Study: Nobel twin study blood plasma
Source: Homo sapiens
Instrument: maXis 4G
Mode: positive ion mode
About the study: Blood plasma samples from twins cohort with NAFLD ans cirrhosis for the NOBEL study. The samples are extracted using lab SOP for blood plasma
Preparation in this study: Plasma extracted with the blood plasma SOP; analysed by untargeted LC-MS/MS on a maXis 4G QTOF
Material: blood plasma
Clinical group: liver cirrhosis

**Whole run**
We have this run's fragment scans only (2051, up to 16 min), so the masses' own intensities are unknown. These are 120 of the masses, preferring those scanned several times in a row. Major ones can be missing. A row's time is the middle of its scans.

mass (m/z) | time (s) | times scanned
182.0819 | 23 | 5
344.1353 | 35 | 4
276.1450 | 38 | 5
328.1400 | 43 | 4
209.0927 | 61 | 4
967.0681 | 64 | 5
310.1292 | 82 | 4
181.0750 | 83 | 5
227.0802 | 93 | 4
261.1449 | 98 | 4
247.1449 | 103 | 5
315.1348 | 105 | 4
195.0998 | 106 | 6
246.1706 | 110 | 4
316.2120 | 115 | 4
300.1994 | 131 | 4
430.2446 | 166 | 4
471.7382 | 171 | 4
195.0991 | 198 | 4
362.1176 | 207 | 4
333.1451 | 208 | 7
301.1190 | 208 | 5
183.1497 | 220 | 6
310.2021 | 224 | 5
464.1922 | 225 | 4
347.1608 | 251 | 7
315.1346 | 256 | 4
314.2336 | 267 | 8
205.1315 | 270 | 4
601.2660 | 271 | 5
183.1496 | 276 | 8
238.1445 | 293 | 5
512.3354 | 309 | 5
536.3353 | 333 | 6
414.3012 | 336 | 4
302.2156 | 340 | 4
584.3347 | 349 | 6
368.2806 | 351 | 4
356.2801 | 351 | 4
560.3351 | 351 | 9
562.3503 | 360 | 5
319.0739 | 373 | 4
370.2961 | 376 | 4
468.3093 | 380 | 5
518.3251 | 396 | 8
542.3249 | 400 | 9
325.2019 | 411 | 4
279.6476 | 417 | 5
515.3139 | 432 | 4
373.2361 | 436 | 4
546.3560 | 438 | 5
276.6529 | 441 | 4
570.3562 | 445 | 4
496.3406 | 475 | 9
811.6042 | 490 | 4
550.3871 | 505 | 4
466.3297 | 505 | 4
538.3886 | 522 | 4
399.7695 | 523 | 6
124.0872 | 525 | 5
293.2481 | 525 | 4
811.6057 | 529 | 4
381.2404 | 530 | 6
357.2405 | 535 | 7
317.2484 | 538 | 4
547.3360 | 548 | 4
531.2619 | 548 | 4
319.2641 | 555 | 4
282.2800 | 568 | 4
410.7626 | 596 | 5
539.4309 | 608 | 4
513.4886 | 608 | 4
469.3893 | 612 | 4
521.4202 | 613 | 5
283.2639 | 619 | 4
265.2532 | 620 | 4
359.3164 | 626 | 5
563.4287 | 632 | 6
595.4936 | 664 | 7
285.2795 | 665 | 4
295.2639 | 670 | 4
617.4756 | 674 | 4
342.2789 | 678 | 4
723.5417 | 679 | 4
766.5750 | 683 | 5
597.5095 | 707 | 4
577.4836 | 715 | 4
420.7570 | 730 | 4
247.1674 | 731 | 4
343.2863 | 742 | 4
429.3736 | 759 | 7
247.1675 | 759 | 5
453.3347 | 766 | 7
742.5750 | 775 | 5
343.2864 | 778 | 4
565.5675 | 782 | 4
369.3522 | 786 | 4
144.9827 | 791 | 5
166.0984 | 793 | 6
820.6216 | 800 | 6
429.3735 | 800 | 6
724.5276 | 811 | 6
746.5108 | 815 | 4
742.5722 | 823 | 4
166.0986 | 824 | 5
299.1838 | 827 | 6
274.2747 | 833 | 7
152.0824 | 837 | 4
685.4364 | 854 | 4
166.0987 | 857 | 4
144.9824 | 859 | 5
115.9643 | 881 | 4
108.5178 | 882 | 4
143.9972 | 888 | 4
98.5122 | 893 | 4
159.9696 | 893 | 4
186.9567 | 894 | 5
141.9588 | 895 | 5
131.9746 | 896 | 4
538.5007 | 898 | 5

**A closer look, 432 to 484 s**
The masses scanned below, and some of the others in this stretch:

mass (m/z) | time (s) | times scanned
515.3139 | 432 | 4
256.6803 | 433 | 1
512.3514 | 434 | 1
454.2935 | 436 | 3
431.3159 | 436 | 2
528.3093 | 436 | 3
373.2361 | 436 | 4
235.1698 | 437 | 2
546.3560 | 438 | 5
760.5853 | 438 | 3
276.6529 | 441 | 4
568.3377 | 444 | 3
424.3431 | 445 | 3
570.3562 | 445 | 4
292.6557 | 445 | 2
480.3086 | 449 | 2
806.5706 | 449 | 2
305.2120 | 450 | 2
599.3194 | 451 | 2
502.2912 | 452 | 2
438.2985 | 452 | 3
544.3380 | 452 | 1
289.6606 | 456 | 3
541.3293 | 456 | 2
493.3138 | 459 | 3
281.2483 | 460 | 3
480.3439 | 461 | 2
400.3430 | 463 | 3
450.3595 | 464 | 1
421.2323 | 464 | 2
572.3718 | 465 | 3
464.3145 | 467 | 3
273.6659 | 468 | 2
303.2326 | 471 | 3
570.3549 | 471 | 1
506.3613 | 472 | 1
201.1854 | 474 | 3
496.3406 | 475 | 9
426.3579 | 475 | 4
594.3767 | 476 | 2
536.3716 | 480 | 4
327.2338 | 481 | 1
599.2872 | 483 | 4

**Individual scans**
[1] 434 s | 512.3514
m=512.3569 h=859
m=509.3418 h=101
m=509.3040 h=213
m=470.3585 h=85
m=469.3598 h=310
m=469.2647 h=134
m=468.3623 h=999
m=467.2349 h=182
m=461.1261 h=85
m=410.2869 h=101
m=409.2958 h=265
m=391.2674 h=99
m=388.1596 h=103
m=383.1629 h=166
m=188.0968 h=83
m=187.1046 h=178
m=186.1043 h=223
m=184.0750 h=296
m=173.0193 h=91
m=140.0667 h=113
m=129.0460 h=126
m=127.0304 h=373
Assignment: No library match. Formula: undetermined. Losses from the precursor: CO2 to 468.3623.

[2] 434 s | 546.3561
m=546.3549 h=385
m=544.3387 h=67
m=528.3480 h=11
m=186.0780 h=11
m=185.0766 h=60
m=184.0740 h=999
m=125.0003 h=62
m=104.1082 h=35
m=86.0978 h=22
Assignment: LPC 20:3, C28H52NO7P, [M+H]+; lysophosphatidylcholine by its class-specific fragments.
Peak assignments: 125.0003 C2H6O4P+ | 184.0740 C5H15NO4P+ | 546.3549 precursor

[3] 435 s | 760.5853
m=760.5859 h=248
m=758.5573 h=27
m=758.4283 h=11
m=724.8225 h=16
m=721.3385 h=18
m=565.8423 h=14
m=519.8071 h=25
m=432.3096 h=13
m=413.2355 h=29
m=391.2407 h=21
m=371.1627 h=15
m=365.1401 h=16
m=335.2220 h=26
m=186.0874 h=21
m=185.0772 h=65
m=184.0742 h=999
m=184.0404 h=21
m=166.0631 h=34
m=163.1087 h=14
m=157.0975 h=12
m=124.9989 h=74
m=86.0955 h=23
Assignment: Fragments are those of a phosphatidylcholine. Mass fits PC 34:1, C42H82NO8P, as [M+H]+. Sum composition; the individual chains are not resolved.
Peak assignments: 184.0742 C5H15NO4P+ | 760.5859 precursor

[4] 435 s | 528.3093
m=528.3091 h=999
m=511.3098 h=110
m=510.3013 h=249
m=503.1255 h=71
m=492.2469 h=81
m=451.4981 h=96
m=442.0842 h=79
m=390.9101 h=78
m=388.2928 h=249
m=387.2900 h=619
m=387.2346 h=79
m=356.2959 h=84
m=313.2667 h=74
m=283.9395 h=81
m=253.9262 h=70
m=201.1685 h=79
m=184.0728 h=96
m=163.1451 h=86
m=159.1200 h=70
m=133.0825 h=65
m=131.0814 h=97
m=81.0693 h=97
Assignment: Tentative composition C27H47NO7P+. Confidence 0.85. Likely class: Glycerophospholipids.
Peak assignments: 81.0693 C6H9+ | 184.0728 C5H15NO4P+ | 356.2959 C24H38NO+ | 387.2900 C25H39O3+ | 510.3013 C27H45NO6P+ (H2O lost) | 511.3098 C27H46NO6P+• | 528.3091 precursor

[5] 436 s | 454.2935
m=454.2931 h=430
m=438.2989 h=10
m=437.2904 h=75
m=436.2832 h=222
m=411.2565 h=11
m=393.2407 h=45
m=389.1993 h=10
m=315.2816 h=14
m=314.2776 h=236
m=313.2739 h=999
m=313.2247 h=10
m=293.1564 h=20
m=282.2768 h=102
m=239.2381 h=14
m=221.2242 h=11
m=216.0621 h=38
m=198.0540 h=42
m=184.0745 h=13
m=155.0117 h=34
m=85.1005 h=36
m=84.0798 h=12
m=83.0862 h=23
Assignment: lysophosphatidylethanolamine; LPE 16:0; C21H44NO7P; [M+H]+.
Peak assignments: 198.0540 C5H13NO5P+ | 313.2739 C19H37O3+ | 393.2407 C19H38O6P+ (C2H7NO lost) | 436.2832 C21H43NO6P+ (H2O lost) | 454.2931 precursor

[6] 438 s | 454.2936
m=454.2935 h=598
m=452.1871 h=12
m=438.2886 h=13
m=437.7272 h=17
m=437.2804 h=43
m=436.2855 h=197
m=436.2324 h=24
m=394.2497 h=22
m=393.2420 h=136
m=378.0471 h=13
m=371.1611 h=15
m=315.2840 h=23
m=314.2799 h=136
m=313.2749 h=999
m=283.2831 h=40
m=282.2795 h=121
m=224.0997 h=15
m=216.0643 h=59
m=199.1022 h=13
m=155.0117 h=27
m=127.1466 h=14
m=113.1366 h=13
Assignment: [M+H]+ of LPE 16:0, C21H44NO7P (rule-based lipid annotation).
Peak assignments: 216.0643 C5H15NO6P+ | 282.2795 C18H36NO+ | 313.2749 C19H37O3+ | 393.2420 C19H38O6P+ (C2H7NO lost) | 436.2855 C21H43NO6P+ (H2O lost) | 454.2935 precursor

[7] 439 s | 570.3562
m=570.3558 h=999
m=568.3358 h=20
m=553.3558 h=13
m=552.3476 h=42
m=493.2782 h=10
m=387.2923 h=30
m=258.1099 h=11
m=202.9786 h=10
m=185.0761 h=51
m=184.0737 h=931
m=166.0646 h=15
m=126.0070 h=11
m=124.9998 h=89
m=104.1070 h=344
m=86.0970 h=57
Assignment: Lipid: LPC 22:5 (C30H52NO7P, [M+H]+). The chain is known only by its carbons and double bonds.
Peak assignments: 86.0970 C5H12N+ | 104.1070 C5H14NO+ | 124.9998 C2H6O4P+ | 184.0737 C5H15NO4P+ | 552.3476 C30H51NO6P+ (H2O lost) | 570.3558 precursor

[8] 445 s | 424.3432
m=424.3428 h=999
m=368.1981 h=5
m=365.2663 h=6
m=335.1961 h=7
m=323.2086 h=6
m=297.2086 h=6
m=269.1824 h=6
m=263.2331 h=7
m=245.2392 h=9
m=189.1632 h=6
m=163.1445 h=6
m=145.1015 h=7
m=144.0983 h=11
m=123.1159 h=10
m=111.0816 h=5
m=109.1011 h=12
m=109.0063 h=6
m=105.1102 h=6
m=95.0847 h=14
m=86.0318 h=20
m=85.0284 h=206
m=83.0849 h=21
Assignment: The ion is C25H46NO4+. Confidence 1.00. Likely class: Fatty Acyls.
Peak assignments: 83.0849 C6H11+ | 85.0284 C4H5O2+ | 95.0847 C7H11+ | 109.1011 C8H13+ | 424.3428 precursor

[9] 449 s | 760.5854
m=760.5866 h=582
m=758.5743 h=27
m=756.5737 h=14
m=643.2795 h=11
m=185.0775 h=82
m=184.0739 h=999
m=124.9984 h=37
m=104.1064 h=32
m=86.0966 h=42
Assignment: phosphatidylcholine; PC 34:1; C42H82NO8P; [M+H]+. Only the total of carbons and double bonds is known.
Peak assignments: 86.0966 C5H12N+ | 184.0739 C5H15NO4P+ | 760.5866 precursor

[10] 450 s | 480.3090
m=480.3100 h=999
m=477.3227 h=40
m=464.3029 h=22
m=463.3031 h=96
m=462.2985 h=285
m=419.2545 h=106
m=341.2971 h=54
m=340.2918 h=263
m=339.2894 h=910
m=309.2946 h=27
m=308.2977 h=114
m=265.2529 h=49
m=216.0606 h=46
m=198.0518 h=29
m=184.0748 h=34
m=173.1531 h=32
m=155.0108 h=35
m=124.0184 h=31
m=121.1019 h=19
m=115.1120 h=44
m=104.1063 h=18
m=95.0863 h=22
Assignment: Fragments are those of a lysophosphatidylethanolamine. Mass fits LPE 18:1, C23H46NO7P, as [M+H]+.
Peak assignments: 115.1120 C7H15O+ | 265.2529 C18H33O+ | 308.2977 C20H38NO+ | 339.2894 C21H39O3+ | 419.2545 C21H40O6P+ (C2H7NO lost) | 462.2985 C23H45NO6P+ (H2O lost) | 480.3100 precursor

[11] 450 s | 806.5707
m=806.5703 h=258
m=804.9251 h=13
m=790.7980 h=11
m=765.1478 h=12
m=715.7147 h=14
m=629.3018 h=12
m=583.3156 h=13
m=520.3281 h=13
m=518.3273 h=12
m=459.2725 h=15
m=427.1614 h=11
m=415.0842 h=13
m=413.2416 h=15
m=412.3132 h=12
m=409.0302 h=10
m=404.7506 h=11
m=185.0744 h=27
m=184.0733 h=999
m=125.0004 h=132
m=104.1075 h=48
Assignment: [M+H]+ of PC 38:6, C46H80NO8P (rule-based lipid annotation).
Peak assignments: 104.1075 C5H14NO+ | 125.0004 C2H6O4P+ | 184.0733 C5H15NO4P+ | 806.5703 precursor

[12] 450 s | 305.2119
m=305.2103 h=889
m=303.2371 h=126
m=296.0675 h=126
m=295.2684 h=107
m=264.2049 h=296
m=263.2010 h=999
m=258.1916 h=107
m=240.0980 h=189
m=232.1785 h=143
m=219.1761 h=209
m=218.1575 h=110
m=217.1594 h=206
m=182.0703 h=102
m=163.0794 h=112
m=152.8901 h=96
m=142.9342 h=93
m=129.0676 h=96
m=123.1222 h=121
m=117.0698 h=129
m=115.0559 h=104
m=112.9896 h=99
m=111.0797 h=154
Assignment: The ion is C19H29O3+. Confidence 0.91.
Peak assignments: 111.0797 C7H11O+ | 117.0698 C9H9+ | 217.1594 C15H21O+ (C4H8O2 lost) | 219.1761 C15H23O+ (C4H6O2 lost) | 263.2010 C17H27O2+ (C2H2O lost) | 305.2103 precursor

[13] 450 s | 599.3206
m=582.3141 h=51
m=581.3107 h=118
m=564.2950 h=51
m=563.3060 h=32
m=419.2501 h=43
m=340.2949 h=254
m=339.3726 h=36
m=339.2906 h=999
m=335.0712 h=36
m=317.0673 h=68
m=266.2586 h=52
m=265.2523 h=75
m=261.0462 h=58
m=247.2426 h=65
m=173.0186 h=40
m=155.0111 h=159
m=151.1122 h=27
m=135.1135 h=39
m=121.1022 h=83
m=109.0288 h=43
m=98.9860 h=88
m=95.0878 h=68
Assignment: Likely formula C27H51O12P ([M+H]+, ion C27H52O12P+). Confidence 0.94. Likely class: Glycerophospholipids.
Peak assignments: 109.0288 C6H5O2+ | 121.1022 C9H13+ | 155.0111 C3H8O5P+ | 247.2426 C18H31+ | 265.2523 C18H33O+ | 339.2906 C21H39O3+ | 581.3107 C27H50O11P+ (H2O lost)

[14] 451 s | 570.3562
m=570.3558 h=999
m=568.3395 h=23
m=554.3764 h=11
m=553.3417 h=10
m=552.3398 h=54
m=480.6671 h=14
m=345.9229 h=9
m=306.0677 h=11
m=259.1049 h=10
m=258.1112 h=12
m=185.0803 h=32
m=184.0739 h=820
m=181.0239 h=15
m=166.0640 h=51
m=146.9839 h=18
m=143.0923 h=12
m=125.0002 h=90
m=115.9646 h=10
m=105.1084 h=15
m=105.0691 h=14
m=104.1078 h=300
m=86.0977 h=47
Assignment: Likely formula C30H52NO7P ([M+H]+, ion C30H53NO7P+). Confidence 0.96. Likely class: Glycerophospholipids.
Peak assignments: 104.1078 C5H14NO+ | 125.0002 C2H6O4P+ | 166.0640 C5H13NO3P+ | 184.0739 C5H15NO4P+ | 570.3558 precursor

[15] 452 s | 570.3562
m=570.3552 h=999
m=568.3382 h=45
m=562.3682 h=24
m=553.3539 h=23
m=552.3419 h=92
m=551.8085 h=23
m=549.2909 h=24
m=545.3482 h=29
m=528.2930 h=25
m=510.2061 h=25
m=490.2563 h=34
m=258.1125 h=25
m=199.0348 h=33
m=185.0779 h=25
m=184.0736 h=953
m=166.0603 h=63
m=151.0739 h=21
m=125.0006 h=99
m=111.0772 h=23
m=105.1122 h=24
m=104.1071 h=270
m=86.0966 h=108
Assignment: lysophosphatidylcholine; LPC 22:5; C30H52NO7P; [M+H]+. The chain is known only by its carbons and double bonds.
Peak assignments: 86.0966 C5H12N+ | 104.1071 C5H14NO+ | 125.0006 C2H6O4P+ | 184.0736 C5H15NO4P+ | 570.3552 precursor

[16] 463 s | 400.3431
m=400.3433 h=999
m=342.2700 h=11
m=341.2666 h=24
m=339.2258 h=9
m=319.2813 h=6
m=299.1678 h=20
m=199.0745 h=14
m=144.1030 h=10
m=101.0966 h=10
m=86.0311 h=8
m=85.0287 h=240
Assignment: Fragments are those of a acylcarnitine. Mass fits CAR 16:0, C23H45NO4, as [M+H]+.
Peak assignments: 85.0287 C4H5O2+ | 101.0966 C6H13O+ | 144.1030 C7H14NO2+ | 400.3433 precursor

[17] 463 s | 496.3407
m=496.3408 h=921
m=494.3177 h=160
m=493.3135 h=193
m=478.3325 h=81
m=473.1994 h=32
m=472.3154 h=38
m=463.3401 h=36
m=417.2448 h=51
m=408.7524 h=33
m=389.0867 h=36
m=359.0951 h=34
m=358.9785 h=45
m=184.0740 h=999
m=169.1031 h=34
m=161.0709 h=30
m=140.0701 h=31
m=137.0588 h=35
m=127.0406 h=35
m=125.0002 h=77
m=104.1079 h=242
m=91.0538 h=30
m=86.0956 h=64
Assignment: Lipid: LPC 16:0 (C24H50NO7P, [M+H]+).
Peak assignments: 104.1079 C5H14NO+ | 125.0002 C2H6O4P+ | 184.0740 C5H15NO4P+ | 478.3325 C24H49NO6P+ (H2O lost) | 496.3408 precursor

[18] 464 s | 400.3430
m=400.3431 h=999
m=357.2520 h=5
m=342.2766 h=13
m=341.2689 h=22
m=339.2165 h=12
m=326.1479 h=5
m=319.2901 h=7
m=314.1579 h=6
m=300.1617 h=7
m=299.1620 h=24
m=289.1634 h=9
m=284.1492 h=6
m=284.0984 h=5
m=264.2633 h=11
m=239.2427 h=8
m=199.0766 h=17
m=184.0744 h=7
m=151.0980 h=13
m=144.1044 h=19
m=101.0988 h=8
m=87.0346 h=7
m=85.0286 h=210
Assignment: The ion is C23H46NO4+. Confidence 1.00. Likely class: Fatty Acyls.
Peak assignments: 85.0286 C4H5O2+ | 151.0980 C6H15O4+ | 341.2689 C20H37O4+ (C3H9N lost) | 400.3431 precursor

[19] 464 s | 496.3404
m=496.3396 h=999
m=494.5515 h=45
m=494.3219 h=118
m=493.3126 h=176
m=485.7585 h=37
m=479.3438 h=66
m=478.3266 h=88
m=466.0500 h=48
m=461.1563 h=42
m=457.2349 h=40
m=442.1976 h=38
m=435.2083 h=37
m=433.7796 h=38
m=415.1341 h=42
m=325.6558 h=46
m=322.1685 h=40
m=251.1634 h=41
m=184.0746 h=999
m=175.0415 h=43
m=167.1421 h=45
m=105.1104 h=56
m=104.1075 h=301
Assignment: Level 3: LPC 16:0 | C24H50NO7P | [M+H]+.
Peak assignments: 104.1075 C5H14NO+ | 184.0746 C5H15NO4P+ | 251.1634 C15H23O3+ | 496.3396 precursor

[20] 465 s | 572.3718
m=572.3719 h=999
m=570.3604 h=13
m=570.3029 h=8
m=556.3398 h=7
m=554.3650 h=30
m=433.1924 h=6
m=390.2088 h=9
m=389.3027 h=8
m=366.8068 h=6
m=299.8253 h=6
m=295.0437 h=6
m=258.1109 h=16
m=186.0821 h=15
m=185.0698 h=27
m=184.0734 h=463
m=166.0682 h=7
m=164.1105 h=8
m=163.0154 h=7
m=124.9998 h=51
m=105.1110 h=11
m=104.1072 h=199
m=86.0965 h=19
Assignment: Lipid: LPC 22:4 (C30H54NO7P, [M+H]+).
Peak assignments: 86.0965 C5H12N+ | 104.1072 C5H14NO+ | 124.9998 C2H6O4P+ | 184.0734 C5H15NO4P+ | 554.3650 C30H53NO6P+ (H2O lost) | 572.3719 precursor

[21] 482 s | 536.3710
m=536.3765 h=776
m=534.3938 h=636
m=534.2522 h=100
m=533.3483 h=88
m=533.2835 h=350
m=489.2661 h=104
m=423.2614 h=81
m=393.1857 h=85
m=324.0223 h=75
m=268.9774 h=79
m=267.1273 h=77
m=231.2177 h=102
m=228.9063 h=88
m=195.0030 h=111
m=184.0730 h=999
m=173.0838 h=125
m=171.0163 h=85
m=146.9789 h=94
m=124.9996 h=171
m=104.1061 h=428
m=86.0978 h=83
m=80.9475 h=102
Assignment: Probably LPC 19:1, C27H54NO7P, as [M+H]+.

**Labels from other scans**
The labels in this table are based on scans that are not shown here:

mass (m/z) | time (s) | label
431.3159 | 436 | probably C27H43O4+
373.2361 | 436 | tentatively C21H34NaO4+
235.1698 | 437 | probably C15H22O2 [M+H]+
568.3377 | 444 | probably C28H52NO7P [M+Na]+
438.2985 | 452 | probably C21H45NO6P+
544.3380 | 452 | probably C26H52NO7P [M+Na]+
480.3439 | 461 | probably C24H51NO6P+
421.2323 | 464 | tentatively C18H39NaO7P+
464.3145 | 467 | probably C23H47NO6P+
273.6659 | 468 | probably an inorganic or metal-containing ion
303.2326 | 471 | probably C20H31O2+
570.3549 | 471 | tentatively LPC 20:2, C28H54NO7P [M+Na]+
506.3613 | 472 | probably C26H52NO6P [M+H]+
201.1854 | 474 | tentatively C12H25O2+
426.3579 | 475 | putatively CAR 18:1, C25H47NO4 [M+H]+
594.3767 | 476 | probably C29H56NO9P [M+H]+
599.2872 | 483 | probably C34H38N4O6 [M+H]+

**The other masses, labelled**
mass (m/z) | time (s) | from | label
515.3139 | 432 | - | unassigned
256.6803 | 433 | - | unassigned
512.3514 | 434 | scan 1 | unassigned
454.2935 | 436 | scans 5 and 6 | LPE 16:0, C21H44NO7P [M+H]+
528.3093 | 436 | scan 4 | tentatively C27H47NO7P+
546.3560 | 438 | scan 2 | LPC 20:3, C28H52NO7P [M+H]+
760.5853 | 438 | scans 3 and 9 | PC 34:1, C42H82NO8P [M+H]+
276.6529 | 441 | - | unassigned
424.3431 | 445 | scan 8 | C25H46NO4+
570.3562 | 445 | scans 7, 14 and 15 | LPC 22:5, C30H52NO7P [M+H]+
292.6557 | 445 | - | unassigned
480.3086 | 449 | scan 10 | LPE 18:1, C23H46NO7P [M+H]+
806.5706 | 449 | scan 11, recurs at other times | PC 38:6, C46H80NO8P [M+H]+ (perhaps background, or a peak's tail)
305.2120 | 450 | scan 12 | C19H29O3+
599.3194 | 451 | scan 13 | probably C27H51O12P [M+H]+
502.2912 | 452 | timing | probably [M+Na]+ of the molecule that gives 480.3086 (LPE 18:1)
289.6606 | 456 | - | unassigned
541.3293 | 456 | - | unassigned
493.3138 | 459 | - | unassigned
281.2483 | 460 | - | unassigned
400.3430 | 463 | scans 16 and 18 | CAR 16:0, C23H45NO4 [M+H]+
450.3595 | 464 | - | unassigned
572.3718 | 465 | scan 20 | LPC 22:4, C30H54NO7P [M+H]+
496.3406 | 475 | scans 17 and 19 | LPC 16:0, C24H50NO7P [M+H]+
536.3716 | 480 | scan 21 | likely LPC 19:1, C27H54NO7P [M+H]+
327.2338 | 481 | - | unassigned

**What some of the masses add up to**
- At 449 s, 2 masses probably come from one molecule, LPE 18:1 (C23H46NO7P): 480.3086 [M+H]+ and 502.2912 [M+Na]+.